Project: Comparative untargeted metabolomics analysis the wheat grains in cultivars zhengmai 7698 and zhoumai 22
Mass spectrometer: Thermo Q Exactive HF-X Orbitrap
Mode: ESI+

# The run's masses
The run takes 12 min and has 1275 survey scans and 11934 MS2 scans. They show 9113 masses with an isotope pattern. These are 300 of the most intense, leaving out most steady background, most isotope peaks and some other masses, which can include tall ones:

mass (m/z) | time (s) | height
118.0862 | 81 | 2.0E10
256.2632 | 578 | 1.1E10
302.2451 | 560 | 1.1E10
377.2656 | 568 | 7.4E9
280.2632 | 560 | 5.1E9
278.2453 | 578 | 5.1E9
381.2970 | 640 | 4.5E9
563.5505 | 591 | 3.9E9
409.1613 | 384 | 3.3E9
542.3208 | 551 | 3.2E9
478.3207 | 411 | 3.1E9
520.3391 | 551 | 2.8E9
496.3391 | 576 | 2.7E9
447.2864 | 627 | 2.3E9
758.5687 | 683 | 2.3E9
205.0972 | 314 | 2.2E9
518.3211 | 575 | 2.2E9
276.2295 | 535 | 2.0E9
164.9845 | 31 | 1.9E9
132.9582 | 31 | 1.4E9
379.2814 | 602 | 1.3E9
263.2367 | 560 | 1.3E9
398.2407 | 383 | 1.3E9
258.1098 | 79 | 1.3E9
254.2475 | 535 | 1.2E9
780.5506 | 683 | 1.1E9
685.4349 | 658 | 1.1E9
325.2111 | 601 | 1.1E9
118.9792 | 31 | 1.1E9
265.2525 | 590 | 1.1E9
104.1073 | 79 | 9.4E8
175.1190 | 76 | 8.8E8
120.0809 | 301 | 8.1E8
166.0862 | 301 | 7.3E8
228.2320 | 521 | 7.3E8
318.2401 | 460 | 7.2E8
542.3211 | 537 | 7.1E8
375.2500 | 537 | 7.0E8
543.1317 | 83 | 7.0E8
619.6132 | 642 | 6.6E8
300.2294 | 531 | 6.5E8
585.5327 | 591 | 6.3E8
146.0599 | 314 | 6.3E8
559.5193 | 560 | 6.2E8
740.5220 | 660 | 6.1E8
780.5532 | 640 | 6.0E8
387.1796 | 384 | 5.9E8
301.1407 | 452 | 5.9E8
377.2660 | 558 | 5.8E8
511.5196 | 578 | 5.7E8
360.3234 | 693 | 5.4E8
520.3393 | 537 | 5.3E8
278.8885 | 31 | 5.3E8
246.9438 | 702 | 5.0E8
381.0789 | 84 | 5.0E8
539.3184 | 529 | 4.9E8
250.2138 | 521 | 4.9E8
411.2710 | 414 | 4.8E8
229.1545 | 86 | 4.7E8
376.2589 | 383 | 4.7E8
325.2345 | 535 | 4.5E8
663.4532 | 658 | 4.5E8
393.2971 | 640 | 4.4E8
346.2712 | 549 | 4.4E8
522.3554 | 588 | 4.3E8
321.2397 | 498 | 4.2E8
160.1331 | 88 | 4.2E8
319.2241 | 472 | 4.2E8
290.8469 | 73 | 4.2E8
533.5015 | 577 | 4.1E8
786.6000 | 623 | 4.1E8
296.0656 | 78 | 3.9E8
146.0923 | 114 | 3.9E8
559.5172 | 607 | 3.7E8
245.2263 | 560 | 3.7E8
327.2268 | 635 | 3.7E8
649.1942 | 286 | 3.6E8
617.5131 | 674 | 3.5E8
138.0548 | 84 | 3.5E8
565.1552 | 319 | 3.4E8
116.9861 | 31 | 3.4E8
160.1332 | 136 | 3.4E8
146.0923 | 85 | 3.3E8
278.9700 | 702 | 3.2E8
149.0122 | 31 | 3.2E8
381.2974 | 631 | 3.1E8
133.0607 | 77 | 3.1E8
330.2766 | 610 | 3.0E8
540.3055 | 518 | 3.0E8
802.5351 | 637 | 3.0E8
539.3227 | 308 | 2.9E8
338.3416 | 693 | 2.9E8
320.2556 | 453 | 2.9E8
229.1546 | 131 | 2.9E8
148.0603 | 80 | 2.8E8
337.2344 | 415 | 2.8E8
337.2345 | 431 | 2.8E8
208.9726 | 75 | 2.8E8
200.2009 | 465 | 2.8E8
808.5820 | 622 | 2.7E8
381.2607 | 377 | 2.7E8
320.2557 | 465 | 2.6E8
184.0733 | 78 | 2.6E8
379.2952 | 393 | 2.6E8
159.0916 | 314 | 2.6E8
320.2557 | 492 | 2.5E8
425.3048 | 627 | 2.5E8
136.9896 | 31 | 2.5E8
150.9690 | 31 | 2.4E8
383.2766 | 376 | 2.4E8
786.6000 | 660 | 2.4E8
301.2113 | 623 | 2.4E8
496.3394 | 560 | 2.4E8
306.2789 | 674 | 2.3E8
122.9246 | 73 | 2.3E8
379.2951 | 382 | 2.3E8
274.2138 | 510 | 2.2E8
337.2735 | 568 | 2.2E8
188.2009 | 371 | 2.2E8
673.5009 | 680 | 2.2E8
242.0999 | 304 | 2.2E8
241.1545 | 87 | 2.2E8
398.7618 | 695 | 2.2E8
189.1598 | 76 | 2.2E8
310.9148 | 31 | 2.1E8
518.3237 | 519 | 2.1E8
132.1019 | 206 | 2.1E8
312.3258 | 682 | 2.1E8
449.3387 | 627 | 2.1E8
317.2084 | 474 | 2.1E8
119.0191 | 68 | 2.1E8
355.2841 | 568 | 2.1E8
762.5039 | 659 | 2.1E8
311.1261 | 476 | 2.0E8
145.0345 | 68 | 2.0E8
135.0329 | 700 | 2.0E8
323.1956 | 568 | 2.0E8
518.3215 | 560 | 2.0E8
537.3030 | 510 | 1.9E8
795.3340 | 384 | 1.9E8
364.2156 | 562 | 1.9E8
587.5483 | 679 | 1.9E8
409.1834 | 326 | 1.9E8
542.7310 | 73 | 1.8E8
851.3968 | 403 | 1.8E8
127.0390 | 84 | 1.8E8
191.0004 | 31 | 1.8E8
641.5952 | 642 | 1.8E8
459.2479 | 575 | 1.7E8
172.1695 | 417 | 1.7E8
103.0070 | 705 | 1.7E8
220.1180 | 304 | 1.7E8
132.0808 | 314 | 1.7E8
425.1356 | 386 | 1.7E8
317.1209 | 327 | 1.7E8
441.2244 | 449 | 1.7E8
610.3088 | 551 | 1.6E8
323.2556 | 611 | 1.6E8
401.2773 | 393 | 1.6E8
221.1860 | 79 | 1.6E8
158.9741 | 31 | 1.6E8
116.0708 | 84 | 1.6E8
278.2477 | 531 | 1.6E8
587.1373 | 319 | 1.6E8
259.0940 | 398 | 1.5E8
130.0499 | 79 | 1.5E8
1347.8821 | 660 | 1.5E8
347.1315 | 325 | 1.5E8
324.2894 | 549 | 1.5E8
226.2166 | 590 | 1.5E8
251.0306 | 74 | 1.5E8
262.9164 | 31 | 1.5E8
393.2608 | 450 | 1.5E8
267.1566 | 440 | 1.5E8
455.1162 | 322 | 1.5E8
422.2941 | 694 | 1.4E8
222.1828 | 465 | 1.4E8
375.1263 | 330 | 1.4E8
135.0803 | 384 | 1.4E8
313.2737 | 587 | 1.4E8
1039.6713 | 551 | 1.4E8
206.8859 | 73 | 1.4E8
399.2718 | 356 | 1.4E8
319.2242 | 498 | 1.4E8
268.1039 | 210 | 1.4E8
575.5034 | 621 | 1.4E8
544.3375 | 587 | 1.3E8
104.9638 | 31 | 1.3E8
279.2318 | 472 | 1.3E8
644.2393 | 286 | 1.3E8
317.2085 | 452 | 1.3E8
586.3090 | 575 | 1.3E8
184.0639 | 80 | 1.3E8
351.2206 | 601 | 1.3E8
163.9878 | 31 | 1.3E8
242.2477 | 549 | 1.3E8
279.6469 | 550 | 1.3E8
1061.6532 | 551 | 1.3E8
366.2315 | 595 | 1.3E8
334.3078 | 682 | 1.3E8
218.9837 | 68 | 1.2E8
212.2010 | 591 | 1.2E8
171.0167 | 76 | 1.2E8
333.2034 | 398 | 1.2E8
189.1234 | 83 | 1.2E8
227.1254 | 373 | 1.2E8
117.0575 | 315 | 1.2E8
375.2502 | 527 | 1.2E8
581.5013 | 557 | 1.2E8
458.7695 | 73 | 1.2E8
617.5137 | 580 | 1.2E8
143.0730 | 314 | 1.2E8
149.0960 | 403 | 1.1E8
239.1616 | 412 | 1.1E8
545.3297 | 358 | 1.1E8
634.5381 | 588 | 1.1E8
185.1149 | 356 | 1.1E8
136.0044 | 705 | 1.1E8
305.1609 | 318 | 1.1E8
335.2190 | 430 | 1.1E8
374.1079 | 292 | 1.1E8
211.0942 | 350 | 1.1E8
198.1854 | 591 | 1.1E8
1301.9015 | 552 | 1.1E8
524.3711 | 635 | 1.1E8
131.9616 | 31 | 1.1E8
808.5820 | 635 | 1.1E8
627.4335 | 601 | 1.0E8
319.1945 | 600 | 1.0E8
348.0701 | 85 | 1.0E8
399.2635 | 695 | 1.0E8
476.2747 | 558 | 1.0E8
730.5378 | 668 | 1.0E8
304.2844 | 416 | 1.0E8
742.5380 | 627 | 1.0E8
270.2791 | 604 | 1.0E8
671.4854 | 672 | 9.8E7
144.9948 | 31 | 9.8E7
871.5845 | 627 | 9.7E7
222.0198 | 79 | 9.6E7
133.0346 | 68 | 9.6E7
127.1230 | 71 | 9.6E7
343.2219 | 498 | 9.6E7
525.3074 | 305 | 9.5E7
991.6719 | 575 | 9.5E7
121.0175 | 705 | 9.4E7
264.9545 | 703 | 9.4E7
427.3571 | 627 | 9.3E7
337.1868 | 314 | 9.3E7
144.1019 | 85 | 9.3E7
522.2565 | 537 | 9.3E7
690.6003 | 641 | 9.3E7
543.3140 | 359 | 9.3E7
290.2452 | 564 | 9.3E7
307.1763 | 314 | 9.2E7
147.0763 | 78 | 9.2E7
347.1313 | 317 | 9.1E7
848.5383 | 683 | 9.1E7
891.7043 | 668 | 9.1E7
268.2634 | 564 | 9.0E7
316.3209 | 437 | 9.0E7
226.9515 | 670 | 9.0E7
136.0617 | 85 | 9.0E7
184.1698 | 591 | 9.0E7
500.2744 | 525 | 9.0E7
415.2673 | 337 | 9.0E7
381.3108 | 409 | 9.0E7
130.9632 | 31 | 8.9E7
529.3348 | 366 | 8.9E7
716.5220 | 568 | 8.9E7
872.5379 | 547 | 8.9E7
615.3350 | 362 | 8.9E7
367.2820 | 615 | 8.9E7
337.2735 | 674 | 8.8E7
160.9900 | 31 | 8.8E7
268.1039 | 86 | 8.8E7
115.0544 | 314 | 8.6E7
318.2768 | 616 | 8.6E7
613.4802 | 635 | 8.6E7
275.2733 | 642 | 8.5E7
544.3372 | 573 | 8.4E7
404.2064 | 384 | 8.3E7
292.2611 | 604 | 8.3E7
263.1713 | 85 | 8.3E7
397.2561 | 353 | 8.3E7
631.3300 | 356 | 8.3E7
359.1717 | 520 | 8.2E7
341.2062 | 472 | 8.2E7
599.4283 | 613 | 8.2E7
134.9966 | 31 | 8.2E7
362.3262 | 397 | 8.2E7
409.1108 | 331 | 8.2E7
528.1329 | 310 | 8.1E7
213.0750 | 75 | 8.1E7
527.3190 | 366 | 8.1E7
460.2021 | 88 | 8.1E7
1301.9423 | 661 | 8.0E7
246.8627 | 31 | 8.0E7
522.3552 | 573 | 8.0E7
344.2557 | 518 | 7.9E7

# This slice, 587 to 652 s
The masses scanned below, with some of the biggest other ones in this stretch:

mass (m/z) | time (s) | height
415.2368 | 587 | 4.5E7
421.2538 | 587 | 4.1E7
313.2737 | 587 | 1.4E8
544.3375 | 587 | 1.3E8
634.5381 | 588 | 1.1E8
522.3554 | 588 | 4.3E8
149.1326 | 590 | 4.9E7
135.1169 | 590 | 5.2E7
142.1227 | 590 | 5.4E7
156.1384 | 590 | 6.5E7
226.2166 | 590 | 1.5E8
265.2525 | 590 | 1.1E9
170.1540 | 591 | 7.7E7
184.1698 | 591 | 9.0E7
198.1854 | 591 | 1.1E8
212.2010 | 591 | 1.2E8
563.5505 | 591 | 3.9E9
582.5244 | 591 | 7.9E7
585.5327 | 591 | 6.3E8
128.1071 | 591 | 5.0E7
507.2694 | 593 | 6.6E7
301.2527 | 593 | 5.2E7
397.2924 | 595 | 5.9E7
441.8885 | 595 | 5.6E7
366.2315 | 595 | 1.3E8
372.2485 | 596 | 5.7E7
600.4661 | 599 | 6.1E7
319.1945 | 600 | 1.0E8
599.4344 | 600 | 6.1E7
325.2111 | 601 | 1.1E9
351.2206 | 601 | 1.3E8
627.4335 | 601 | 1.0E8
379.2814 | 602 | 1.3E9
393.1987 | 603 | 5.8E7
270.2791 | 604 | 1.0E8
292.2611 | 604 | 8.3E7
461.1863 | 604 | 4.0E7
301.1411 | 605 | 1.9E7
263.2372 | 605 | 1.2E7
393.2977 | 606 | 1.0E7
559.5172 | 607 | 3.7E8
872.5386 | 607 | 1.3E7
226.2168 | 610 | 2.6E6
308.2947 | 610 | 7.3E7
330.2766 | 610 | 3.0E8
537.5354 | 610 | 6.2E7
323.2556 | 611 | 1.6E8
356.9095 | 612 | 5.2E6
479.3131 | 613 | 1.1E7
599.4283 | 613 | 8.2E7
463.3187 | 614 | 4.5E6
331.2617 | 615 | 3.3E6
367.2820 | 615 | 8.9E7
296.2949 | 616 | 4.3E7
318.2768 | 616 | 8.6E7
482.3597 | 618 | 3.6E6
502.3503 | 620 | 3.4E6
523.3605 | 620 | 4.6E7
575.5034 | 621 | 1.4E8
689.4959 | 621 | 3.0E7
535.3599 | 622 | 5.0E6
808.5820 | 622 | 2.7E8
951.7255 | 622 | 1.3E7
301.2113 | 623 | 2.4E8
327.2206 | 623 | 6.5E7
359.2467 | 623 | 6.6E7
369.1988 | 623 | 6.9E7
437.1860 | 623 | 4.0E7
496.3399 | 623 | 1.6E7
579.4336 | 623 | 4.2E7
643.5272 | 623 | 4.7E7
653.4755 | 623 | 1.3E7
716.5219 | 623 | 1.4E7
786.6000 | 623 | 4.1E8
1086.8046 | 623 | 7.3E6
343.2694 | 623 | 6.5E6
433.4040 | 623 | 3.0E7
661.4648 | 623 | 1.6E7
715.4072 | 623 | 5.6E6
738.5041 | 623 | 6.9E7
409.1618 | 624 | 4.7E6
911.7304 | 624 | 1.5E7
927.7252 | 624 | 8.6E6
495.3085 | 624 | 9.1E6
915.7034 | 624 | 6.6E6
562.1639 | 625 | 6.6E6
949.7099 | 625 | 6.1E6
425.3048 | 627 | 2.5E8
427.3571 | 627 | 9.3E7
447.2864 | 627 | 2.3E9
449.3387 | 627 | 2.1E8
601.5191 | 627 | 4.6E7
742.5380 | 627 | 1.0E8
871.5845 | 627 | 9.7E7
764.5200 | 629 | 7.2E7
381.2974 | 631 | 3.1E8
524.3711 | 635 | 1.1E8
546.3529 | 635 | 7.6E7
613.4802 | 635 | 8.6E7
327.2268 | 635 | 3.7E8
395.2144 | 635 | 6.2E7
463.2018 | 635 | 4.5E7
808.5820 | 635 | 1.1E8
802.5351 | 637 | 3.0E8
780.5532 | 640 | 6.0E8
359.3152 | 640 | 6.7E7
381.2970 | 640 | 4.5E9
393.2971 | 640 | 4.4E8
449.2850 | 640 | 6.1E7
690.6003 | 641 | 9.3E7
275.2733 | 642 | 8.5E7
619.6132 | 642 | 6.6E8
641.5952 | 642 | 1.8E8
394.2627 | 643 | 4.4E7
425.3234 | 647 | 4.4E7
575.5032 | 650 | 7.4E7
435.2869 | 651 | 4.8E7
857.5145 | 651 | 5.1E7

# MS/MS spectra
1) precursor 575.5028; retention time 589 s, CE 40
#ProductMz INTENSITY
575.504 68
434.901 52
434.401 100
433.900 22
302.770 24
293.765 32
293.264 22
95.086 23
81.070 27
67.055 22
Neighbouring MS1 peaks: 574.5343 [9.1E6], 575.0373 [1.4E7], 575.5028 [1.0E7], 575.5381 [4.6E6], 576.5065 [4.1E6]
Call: Tentative composition C37H67O4+. The call may need more than this one scan. Much of the strong signal is not assigned to this ion. The spectrum may be mixed.

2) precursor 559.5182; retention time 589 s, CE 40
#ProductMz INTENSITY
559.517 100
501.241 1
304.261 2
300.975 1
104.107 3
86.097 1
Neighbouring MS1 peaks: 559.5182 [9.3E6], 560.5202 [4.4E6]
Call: C34H68N2NaO2+; most likely C34H68N2O2 as [M+Na]+. No structure assigned. This ion alone may not settle the call.
Annotated peaks:
  m/z 86.097 C5H12N+
  m/z 104.107 C5H14NO+
  m/z 304.261 C18H35NNaO+
  m/z 559.517 C34H68N2NaO2+ precursor

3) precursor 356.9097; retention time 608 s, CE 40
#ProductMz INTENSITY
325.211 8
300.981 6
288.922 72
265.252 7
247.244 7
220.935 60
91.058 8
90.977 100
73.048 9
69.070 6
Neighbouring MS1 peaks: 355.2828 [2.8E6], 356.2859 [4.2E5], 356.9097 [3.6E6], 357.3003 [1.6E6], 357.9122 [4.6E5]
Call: Small ions: 69.070 C5H9+.

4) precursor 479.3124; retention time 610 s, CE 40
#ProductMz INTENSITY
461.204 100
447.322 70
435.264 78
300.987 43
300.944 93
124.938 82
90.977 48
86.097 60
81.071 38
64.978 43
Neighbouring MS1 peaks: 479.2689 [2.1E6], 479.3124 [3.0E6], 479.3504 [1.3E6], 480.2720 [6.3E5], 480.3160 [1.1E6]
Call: Small ions: 86.097 C5H12N+. The spectrum may be mixed.

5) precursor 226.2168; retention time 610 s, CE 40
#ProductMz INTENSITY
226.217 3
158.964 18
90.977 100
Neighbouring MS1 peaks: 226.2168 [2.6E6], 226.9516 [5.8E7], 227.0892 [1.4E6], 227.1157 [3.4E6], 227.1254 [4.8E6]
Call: Ion formula C14H28NO+; adduct and structure open. A better scan would help confirm this. Much of the strong signal is not assigned to this ion. The spectrum may be mixed.

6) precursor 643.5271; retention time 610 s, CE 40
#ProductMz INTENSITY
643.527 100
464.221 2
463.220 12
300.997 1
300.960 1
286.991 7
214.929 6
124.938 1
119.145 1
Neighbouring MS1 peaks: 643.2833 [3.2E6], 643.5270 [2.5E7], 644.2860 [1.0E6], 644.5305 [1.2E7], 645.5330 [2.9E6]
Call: Tentative composition C39H72NaO5+. A better scan would help confirm this.

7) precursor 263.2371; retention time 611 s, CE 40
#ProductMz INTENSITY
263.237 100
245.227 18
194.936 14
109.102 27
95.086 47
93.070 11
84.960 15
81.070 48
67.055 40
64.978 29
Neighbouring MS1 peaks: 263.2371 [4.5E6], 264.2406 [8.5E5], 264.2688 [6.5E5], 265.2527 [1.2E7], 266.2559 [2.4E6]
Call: Ion formula C18H31O+; adduct and structure open. Class: Fatty Acyls.
Annotated peaks:
  m/z 67.055 C5H7+
  m/z 81.070 C6H9+
  m/z 93.070 C7H9+
  m/z 95.086 C7H11+
  m/z 109.102 C8H13+
  m/z 245.227 C18H29+
  m/z 263.237 C18H31O+ precursor

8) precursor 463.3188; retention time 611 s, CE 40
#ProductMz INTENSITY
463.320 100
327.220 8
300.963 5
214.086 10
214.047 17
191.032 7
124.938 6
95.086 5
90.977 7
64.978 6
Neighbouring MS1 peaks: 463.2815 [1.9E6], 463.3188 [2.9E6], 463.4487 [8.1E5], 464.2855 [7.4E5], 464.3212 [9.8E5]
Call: Tentative composition C29H44NaO3+. This ion alone may not settle the call. The spectrum may be mixed.

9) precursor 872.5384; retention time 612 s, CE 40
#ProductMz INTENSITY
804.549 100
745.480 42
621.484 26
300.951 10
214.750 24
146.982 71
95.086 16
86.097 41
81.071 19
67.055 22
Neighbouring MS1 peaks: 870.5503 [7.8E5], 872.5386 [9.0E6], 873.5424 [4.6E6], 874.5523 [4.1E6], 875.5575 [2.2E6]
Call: Small ions: 95.086 C7H11+, 86.097 C5H12N+, 81.071 C6H9+, 67.055 C5H7+.

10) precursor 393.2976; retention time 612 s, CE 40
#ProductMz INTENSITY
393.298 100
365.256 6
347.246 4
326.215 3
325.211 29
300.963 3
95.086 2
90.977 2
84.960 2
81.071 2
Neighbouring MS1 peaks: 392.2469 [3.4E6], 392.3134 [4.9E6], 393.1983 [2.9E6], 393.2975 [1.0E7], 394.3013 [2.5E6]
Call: Ion formula C22H42NaO4+; adduct and structure open. A better scan would help confirm this.

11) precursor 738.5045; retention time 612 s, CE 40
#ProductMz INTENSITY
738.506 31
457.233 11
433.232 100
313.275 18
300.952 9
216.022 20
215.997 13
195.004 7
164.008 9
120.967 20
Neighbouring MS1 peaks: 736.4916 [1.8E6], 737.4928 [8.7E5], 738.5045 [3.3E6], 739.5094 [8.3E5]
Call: [M+Na]+ of C39H74NO8P; probably LNAPE 16:0/N-18:2, CCCCCC=CCC=CCCCCCCCC(=O)NCCOP(=O)(O)OCC(O)COC(=O)CCCCCCCCCCCCCCC or a near isomer.
Annotated peaks:
  m/z 164.008 C2H8NNaO4P+
  m/z 195.004 C3H9NaO6P+
  m/z 313.275 C19H37O3+
  m/z 433.232 C19H39NaO7P+
  m/z 457.233 C21H39NaO7P+
  m/z 738.506 C39H74NNaO8P+ precursor

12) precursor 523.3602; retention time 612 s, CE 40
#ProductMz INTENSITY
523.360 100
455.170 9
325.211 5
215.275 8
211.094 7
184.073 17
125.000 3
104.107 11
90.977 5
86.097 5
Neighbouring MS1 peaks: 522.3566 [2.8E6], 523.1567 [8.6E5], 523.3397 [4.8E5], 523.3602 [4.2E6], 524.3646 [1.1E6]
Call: Small ions: 104.107 C5H14NO+, 86.097 C5H12N+.

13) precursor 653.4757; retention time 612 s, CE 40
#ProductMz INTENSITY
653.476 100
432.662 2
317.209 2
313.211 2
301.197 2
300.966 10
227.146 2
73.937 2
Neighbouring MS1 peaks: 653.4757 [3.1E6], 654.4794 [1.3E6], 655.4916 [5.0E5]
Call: Tentative composition C39H66NaO6+. A better scan would help confirm this.

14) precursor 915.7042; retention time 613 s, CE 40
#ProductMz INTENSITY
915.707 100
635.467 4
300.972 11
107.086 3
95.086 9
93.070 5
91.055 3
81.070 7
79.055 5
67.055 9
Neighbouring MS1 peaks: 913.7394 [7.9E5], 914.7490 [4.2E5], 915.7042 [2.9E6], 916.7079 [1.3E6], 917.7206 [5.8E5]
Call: Tentative composition C57H96NaO7+.
Annotated peaks:
  m/z 67.055 C5H7+
  m/z 79.055 C6H7+
  m/z 81.070 C6H9+
  m/z 91.055 C7H7+
  m/z 93.070 C7H9+
  m/z 95.086 C7H11+
  m/z 107.086 C8H11+
  m/z 915.707 C57H96NaO7+ precursor

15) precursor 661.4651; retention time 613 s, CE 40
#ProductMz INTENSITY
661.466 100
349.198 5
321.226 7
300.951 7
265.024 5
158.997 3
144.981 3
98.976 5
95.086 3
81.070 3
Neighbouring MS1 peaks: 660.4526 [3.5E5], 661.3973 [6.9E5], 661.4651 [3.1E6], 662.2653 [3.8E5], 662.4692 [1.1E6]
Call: Small ions: 95.086 C7H11+, 81.070 C6H9+.

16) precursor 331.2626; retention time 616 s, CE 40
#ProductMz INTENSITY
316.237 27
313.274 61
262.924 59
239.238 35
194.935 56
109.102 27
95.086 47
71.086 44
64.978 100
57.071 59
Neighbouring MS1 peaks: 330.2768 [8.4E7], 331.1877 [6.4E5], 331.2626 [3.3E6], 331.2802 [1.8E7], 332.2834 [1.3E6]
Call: Small ions: 109.102 C8H13+, 95.086 C7H11+, 71.086 C5H11+, 57.071 C4H9+. The spectrum may be mixed.

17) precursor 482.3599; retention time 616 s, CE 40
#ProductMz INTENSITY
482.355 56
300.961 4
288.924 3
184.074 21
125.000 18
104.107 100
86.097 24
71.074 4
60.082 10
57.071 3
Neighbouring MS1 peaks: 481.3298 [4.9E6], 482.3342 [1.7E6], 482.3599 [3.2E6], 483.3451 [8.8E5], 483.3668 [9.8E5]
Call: Small ions: 104.107 C5H14NO+, 86.097 C5H12N+, 60.082 C3H10N+.

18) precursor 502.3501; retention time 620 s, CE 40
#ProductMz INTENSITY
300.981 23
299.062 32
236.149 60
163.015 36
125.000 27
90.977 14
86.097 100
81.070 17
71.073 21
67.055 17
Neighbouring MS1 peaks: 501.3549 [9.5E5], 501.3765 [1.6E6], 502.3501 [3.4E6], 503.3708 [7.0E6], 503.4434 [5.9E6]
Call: Small ions: 86.097 C5H12N+, 81.070 C6H9+, 67.055 C5H7+.

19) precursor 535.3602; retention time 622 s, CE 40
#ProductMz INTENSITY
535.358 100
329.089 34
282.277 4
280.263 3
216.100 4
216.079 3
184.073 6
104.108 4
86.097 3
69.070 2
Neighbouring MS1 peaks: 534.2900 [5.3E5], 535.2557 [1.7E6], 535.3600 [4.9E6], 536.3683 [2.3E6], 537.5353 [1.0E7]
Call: Small ions: 104.108 C5H14NO+, 86.097 C5H12N+, 69.070 C5H9+.

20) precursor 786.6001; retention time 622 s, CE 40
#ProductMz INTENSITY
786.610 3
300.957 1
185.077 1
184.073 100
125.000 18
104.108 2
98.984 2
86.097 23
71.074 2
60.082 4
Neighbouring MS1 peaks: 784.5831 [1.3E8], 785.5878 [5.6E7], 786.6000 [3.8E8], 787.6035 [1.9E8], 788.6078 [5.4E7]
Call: Level 3: PC 36:2 | C44H84NO8P | [M+H]+.
Annotated peaks:
  m/z 86.097 C5H12N+
  m/z 125.000 C2H6O4P+
  m/z 184.073 C5H15NO4P+
  m/z 786.610 C44H85NO8P+ precursor

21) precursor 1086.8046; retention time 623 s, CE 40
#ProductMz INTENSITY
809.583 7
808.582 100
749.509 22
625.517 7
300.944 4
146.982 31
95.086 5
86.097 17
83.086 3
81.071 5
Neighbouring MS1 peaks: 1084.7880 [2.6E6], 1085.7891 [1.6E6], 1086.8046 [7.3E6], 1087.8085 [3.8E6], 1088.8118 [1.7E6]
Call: Small ions: 95.086 C7H11+, 86.097 C5H12N+.

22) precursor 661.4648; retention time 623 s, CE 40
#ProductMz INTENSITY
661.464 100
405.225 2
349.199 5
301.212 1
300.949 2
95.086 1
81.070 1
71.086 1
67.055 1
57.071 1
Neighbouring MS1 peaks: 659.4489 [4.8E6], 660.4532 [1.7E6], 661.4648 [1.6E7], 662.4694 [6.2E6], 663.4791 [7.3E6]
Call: C37H66NaO8+; most likely C37H66O8 as [M+Na]+. No structure assigned. Class: Fatty Acyls.
Annotated peaks:
  m/z 57.071 C4H9+
  m/z 67.055 C5H7+
  m/z 71.086 C5H11+
  m/z 81.070 C6H9+
  m/z 95.086 C7H11+
  m/z 349.199 C18H30NaO5+
  m/z 405.225 C21H34NaO6+
  m/z 661.464 C37H66NaO8+ precursor
Structure candidates for C37H66O8 [M+Na]+, most likely first:
  CCCCCCCCCCCCCCCC(=O)OCC(O)COC(=O)CC=CCC1C(O)CC(O)C1C=CC(O)CCCCC (0.07)
  CCCCCC(O)C=CC1C(O)CC(O)C1CC=CCC(=O)OCC(O)COC(=O)CCCCCCCCCCCCC(C)C (0.06)
  other (0.87)

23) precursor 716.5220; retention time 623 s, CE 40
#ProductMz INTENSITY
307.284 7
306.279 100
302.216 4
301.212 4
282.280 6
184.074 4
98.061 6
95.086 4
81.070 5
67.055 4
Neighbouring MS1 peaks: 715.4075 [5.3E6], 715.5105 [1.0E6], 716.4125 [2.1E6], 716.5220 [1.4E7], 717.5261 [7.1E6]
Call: Elutes with scan 11, and the two masses fit one molecule, C39H74NO8P, as [M+Na]+ there and [M+H]+ here. [M+H]+ of C39H74NO8P; probably LNAPE 16:0/N-18:2, CCCCCC=CCC=CCCCCCCCC(=O)NCCOP(=O)(O)OCC(O)COC(=O)CCCCCCCCCCCCCCC or a near isomer. This ion alone may not settle the call.
Annotated peaks:
  m/z 67.055 C5H7+
  m/z 81.070 C6H9+
  m/z 98.061 C5H8NO+
  m/z 184.074 C5H15NO4P+
  m/z 282.280 C18H36NO+
  m/z 306.279 C20H36NO+

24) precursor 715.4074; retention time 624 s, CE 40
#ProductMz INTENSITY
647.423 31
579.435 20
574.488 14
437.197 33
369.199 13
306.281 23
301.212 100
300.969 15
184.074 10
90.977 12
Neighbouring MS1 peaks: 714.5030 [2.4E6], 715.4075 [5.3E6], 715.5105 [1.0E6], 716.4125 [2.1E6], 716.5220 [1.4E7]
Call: Unassigned.

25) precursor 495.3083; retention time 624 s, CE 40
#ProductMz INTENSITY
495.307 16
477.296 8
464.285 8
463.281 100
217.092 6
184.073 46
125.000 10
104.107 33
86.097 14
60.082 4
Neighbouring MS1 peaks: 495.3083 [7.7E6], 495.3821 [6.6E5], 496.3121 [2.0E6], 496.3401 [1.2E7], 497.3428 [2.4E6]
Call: Small ions: 104.107 C5H14NO+, 86.097 C5H12N+. Tentative formulas, best first: C26H43N2O7+ 0.11.

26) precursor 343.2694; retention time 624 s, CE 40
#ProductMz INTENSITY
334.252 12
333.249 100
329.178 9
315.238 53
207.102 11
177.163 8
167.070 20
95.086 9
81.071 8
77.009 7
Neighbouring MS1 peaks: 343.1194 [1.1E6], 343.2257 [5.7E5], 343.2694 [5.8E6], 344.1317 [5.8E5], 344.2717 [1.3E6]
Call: Precursor loses C2H4 to 315.238. Small ions: 95.086 C7H11+, 81.071 C6H9+.

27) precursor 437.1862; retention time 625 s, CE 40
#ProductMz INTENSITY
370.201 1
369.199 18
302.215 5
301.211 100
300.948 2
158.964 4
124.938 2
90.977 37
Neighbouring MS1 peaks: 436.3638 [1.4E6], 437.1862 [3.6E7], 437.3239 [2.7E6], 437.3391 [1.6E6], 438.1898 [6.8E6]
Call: Tentative formulas, best first: C18H34N2O6PS+ 0.25.

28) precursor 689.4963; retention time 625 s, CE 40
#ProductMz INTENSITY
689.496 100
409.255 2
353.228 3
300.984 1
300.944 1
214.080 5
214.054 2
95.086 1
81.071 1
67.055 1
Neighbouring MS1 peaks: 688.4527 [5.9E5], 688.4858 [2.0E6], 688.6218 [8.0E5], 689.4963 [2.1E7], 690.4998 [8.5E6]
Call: Tentative composition C39H70NaO8+. A better scan would help confirm this.

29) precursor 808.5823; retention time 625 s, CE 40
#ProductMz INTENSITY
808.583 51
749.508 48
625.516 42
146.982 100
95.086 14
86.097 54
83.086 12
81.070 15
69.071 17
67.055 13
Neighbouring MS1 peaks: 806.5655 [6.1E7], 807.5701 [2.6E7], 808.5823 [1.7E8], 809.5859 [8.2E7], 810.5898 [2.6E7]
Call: Comes out with scan 20, and the two masses fit one molecule, C44H84NO8P, as [M+H]+ there and [M+Na]+ here. The ion is then C44H84NNaO8P+.
Annotated peaks:
  m/z 67.055 C5H7+
  m/z 69.071 C5H9+
  m/z 81.070 C6H9+
  m/z 83.086 C6H11+
  m/z 86.097 C5H12N+
  m/z 95.086 C7H11+
  m/z 146.982 C2H5NaO4P+
  m/z 749.508 C41H75NaO8P+
  m/z 808.583 C44H84NNaO8P+ precursor

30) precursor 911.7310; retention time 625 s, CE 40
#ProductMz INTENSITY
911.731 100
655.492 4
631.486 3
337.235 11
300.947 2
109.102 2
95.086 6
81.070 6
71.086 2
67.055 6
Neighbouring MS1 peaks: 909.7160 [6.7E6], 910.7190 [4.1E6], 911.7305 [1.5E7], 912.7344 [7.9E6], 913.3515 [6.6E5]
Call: Tentative composition C55H100NaO8+.
Annotated peaks:
  m/z 67.055 C5H7+
  m/z 71.086 C5H11+
  m/z 81.070 C6H9+
  m/z 95.086 C7H11+
  m/z 109.102 C8H13+
  m/z 337.235 C18H34NaO4+
  m/z 655.492 C39H68NaO6+
  m/z 911.731 C55H100NaO8+ precursor

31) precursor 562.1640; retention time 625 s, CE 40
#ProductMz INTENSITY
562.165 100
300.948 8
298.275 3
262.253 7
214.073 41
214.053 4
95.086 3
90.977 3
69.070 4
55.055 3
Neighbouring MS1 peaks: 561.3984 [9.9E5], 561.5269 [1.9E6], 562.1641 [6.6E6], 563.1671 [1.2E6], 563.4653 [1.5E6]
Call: Small ions: 95.086 C7H11+, 69.070 C5H9+. Tentative formulas, best first: C19H37N3O10PS2+ 0.22.

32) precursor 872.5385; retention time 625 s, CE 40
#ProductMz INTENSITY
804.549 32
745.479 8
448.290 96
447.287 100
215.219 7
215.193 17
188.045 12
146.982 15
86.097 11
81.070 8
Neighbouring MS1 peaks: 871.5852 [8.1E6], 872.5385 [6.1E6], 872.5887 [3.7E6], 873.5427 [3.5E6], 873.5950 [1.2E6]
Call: Small ions: 86.097 C5H12N+, 81.070 C6H9+.

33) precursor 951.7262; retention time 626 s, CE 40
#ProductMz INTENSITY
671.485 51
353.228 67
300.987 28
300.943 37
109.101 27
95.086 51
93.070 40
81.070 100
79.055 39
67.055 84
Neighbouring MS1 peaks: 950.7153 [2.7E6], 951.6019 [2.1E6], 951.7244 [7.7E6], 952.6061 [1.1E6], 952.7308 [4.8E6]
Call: Tentative composition C57H100NaO9+.
Annotated peaks:
  m/z 67.055 C5H7+
  m/z 79.055 C6H7+
  m/z 81.070 C6H9+
  m/z 93.070 C7H9+
  m/z 95.086 C7H11+
  m/z 109.101 C8H13+
  m/z 353.228 C27H29+

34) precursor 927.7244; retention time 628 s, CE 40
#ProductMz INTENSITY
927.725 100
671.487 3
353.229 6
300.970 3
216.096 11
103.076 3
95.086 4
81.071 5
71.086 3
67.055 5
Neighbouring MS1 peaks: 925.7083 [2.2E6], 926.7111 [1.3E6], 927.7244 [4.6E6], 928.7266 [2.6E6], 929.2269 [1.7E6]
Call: Tentative composition C55H100NaO9+.
Annotated peaks:
  m/z 67.055 C5H7+
  m/z 71.086 C5H11+
  m/z 81.071 C6H9+
  m/z 95.086 C7H11+
  m/z 103.076 C5H11O2+
  m/z 671.487 C39H68NaO7+
  m/z 927.725 C55H100NaO9+ precursor

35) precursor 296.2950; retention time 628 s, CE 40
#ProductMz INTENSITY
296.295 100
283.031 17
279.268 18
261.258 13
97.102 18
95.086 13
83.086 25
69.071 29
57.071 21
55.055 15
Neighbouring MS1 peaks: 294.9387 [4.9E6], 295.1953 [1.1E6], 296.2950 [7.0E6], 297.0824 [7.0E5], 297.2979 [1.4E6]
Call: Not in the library, but it fragments like FA 18:1 amide offset by +14.0157 = +CH2. Formula C19H37NO, [M+H]+. Likely change: one more CH2 (methylated form or homolog). The link is tentative.
Annotated peaks:
  m/z 55.055 C4H7+
  m/z 57.071 C4H9+
  m/z 69.071 C5H9+
  m/z 83.086 C6H11+
  m/z 95.086 C7H11+
  m/z 97.102 C7H13+
  m/z 261.258 C19H33+
  m/z 296.295 C19H38NO+ precursor

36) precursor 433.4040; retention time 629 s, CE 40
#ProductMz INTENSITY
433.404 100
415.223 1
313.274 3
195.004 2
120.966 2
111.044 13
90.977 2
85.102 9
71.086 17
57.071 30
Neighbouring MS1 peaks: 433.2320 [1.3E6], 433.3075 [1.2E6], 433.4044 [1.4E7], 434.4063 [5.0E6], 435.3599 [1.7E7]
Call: C29H53O2+; most likely C29H52O2 as [M+H]+. No structure assigned.
Annotated peaks:
  m/z 57.071 C4H9+
  m/z 71.086 C5H11+
  m/z 85.102 C6H13+
  m/z 111.044 C6H7O2+
  m/z 433.404 C29H53O2+ precursor

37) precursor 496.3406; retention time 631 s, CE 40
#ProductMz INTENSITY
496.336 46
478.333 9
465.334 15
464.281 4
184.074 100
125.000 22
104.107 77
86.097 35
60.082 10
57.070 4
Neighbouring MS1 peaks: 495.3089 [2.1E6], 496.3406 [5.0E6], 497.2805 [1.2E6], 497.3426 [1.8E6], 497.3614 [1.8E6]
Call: Level 3: LPC 16:0 | C24H50NO7P | [M+H]+.
Annotated peaks:
  m/z 60.082 C3H10N+
  m/z 86.097 C5H12N+
  m/z 104.107 C5H14NO+
  m/z 125.000 C2H6O4P+
  m/z 184.074 C5H15NO4P+
  m/z 496.336 C24H51NO7P+ precursor

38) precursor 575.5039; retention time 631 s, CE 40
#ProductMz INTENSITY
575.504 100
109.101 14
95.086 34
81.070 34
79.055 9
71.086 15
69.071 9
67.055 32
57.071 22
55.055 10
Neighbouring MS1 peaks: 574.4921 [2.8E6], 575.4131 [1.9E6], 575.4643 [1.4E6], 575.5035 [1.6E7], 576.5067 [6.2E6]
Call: C37H67O4+; most likely C37H68O5 as [M+H-H2O]+. No structure assigned.
Annotated peaks:
  m/z 55.055 C4H7+
  m/z 57.071 C4H9+
  m/z 67.055 C5H7+
  m/z 69.071 C5H9+
  m/z 71.086 C5H11+
  m/z 79.055 C6H7+
  m/z 81.070 C6H9+
  m/z 95.086 C7H11+
  m/z 109.101 C8H13+
  m/z 575.504 C37H67O4+ precursor

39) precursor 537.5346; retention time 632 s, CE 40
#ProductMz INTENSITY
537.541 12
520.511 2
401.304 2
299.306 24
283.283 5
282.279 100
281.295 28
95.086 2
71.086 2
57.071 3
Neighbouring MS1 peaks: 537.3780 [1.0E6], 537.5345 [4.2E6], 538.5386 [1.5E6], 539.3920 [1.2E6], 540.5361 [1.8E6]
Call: This mass peaks at the same time as that of scan 2, and together they fit one molecule, C34H68N2O2, as [M+Na]+ there and [M+H]+ here. The ion is then C34H69N2O2+.
Annotated peaks:
  m/z 281.295 C18H37N2+
  m/z 282.279 C18H36NO+
  m/z 299.306 C18H39N2O+
  m/z 537.541 C34H69N2O2+ precursor
Structure candidates for C34H68N2O2 [M+H]+, most likely first:
  N-[2-(hexadecanoylamino)ethyl]hexadecanamide, CCCCCCCCCCCCCCCC(=O)NCCNC(=O)CCCCCCCCCCCCCCC (0.61)
  2-hexyl-N-[2-(2-hexyldecanoylamino)ethyl]decanamide, CCCCCCCCC(CCCCCC)C(=O)NCCNC(=O)C(CCCCCC)CCCCCCCC (0.04)
  other (0.35)

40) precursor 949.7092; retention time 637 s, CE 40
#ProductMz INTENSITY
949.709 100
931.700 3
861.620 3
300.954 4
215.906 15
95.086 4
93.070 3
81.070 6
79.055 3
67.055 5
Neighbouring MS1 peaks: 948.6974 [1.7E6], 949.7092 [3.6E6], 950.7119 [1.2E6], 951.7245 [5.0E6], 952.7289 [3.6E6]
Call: Tentative composition C57H98NaO9+.
Annotated peaks:
  m/z 67.055 C5H7+
  m/z 79.055 C6H7+
  m/z 81.070 C6H9+
  m/z 93.070 C7H9+
  m/z 95.086 C7H11+
  m/z 931.700 C57H96NaO8+
  m/z 949.709 C57H98NaO9+ precursor

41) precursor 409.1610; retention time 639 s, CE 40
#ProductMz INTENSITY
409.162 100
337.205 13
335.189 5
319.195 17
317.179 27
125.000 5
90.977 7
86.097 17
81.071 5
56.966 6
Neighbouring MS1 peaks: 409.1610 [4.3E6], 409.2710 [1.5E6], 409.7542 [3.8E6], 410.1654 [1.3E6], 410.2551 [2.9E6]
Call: Small ions: 86.097 C5H12N+, 81.071 C6H9+. The spectrum may be mixed.

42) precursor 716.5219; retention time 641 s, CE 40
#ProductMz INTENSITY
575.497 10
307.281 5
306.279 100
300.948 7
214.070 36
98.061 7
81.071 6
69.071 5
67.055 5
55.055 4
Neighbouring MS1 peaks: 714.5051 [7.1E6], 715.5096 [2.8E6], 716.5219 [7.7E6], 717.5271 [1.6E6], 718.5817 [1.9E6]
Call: This mass peaks at the same time as that of scan 11, and the two masses fit one molecule, C39H74NO8P, as [M+Na]+ there and [M+H]+ here. So this ion is probably C39H75NO8P+.
Annotated peaks:
  m/z 55.055 C4H7+
  m/z 67.055 C5H7+
  m/z 69.071 C5H9+
  m/z 81.071 C6H9+
  m/z 98.061 C5H8NO+
  m/z 306.279 C20H36NO+

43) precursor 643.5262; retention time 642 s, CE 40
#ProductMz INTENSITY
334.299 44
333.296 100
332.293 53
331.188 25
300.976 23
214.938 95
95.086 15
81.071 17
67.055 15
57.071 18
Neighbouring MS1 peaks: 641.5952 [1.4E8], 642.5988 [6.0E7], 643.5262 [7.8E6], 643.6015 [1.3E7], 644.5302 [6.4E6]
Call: Tentative composition C39H72NaO5+. A better scan would help confirm this. The spectrum may be mixed.

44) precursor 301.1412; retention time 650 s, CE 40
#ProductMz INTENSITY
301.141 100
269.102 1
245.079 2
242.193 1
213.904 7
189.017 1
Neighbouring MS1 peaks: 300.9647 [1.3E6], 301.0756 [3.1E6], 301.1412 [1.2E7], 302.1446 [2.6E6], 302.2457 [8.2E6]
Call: Ion formula C16H22NaO4+; adduct and structure open.

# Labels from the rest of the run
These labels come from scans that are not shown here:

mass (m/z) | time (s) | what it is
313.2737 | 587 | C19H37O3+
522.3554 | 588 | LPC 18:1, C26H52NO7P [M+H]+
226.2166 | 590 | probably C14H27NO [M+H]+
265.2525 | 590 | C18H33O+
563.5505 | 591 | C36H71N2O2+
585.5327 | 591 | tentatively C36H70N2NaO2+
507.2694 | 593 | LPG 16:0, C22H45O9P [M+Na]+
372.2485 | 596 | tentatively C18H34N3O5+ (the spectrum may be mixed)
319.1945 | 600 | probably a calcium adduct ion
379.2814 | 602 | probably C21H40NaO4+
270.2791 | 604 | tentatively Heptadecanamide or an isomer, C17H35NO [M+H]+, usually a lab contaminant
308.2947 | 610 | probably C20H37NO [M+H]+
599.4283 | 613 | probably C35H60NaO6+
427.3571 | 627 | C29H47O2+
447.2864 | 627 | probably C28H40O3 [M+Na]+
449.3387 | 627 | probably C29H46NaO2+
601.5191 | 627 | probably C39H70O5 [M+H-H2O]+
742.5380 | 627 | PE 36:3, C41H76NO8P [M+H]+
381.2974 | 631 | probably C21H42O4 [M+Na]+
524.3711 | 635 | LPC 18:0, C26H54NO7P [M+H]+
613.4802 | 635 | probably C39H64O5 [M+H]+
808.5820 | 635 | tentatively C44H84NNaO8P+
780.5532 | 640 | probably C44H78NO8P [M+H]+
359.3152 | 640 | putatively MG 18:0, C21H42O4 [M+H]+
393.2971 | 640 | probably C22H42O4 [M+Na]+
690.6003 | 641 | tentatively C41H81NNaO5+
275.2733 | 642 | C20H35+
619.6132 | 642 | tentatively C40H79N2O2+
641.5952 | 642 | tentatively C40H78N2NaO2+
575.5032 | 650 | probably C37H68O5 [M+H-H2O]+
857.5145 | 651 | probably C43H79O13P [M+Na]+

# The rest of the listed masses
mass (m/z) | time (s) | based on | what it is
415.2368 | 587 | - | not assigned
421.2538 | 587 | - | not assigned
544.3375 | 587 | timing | probably [M+Na]+ of the molecule that gives 522.3554 (LPC 18:1)
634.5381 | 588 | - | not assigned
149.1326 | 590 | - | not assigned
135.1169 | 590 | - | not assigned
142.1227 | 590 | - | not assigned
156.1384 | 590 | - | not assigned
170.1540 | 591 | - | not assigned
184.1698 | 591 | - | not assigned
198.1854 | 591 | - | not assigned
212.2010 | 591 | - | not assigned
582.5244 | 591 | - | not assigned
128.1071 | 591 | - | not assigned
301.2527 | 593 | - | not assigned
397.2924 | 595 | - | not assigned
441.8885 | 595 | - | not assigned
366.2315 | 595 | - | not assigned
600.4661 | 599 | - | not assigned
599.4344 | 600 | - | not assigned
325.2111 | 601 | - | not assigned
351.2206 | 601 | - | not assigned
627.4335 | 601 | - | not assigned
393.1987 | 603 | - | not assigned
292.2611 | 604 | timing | probably [M+Na]+ of the molecule that gives 270.2791 (tentatively Heptadecanamide or an isomer), usually a lab contaminant
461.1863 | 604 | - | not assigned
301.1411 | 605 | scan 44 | probably C16H22NaO4+
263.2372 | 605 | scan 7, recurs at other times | C18H31O+ (perhaps background, or a peak's tail)
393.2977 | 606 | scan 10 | probably C22H42NaO4+
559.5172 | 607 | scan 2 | probably C34H68N2O2 [M+Na]+
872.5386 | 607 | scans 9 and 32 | not assigned
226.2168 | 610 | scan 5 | probably C14H28NO+ (the spectrum may be mixed)
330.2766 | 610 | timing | probably [M+Na]+ of the molecule that gives 308.2947 (C20H37NO)
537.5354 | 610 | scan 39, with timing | probably [M+H]+ of the molecule that gives 559.5172 (C34H68N2O2)
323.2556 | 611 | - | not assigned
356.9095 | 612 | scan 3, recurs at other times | not assigned (perhaps background, or a peak's tail)
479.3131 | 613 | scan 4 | not assigned
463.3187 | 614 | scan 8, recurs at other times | tentatively C29H44NaO3+ (the spectrum may be mixed) (perhaps background, or a peak's tail)
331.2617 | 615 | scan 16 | not assigned
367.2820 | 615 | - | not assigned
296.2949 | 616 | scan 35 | probably C19H37NO [M+H]+
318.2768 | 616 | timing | probably [M+Na]+ of the molecule that gives 296.2949 (C19H37NO)
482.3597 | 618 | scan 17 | not assigned
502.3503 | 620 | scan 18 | not assigned
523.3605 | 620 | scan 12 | not assigned
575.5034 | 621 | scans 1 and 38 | probably C37H68O5 [M+H-H2O]+
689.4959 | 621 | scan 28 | tentatively C39H70NaO8+
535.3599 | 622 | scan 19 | not assigned
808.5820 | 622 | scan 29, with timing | probably [M+Na]+ of the molecule that gives 786.6000 (PC 36:2)
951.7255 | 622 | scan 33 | tentatively C57H100NaO9+
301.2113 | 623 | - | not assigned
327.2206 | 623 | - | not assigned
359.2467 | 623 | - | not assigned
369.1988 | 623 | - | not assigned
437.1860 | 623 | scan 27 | not assigned
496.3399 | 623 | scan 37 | LPC 16:0, C24H50NO7P [M+H]+
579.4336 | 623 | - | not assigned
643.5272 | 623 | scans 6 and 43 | tentatively C39H72NaO5+
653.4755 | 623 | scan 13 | tentatively C39H66NaO6+
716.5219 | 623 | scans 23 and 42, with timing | probably [M+H]+ of the molecule that gives 738.5041 (likely LNAPE 16:0/N-18:2 or an isomer)
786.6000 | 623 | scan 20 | PC 36:2, C44H84NO8P [M+H]+
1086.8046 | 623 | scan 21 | not assigned
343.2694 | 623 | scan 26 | not assigned
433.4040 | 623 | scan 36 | probably C29H52O2 [M+H]+
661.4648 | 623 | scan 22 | probably C37H66O8 [M+Na]+
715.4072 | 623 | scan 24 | not assigned
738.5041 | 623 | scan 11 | likely LNAPE 16:0/N-18:2 or an isomer, C39H74NO8P [M+Na]+
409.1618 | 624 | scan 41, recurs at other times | not assigned (perhaps background, or a peak's tail)
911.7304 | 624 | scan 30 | tentatively C55H100NaO8+
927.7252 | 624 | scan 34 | tentatively C55H100NaO9+
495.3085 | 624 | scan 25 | not assigned
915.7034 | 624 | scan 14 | tentatively C57H96NaO7+
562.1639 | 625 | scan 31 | not assigned
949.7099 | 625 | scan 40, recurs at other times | tentatively C57H98NaO9+ (perhaps background, or a peak's tail)
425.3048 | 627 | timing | probably [M+H]+ of the molecule that gives 447.2864 (C28H40O3)
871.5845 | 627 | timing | probably [2M+Na]+ of the molecule that gives 447.2864 (C28H40O3)
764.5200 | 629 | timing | probably [M+Na]+ of the molecule that gives 742.5380 (PE 36:3)
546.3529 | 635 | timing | probably [M+Na]+ of the molecule that gives 524.3711 (LPC 18:0)
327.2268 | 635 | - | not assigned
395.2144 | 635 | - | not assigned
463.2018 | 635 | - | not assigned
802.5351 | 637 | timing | probably [M+Na]+ of the molecule that gives 780.5532 (C44H78NO8P)
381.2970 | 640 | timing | probably [M+Na]+ of the molecule that gives 359.3152 (putatively MG 18:0)
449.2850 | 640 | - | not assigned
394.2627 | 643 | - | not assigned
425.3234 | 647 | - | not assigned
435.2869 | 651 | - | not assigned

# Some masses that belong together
- At 588 s, 2 masses probably come from one molecule, LPC 18:1 (C26H52NO7P): 522.3554 [M+H]+ and 544.3375 [M+Na]+.
- At 604 s, 2 masses probably come from one molecule, tentatively Heptadecanamide or an isomer (C17H35NO), usually a lab contaminant: 270.2791 [M+H]+ and 292.2611 [M+Na]+.
- At 607 s, 2 masses probably come from one molecule, C34H68N2O2: 559.5172 [M+Na]+ and 537.5354 [M+H]+.
- At 610 s, 2 masses probably come from one molecule, C20H37NO: 308.2947 [M+H]+ and 330.2766 [M+Na]+.
- At 616 s, 2 masses probably come from one molecule, C19H37NO: 296.2949 [M+H]+ and 318.2768 [M+Na]+.
- At 623 s, 2 masses probably come from one molecule, PC 36:2 (C44H84NO8P): 786.6000 [M+H]+ and 808.5820 [M+Na]+.
- At 623 s, 2 masses probably come from one molecule, likely LNAPE 16:0/N-18:2 or an isomer (C39H74NO8P): 738.5041 [M+Na]+ and 716.5219 [M+H]+.
- At 627 s, 2 masses probably come from one molecule, PE 36:3 (C41H76NO8P): 742.5380 [M+H]+ and 764.5200 [M+Na]+.
- At 627 s, 3 masses probably come from one molecule, C28H40O3: 447.2864 [M+Na]+, 425.3048 [M+H]+ and 871.5845 [2M+Na]+.
- At 635 s, 2 masses probably come from one molecule, LPC 18:0 (C26H54NO7P): 524.3711 [M+H]+ and 546.3529 [M+Na]+.
- At 640 s, 2 masses probably come from one molecule, C44H78NO8P: 780.5532 [M+H]+ and 802.5351 [M+Na]+.
- At 640 s, 2 masses probably come from one molecule, putatively MG 18:0 (C21H42O4): 359.3152 [M+H]+ and 381.2970 [M+Na]+.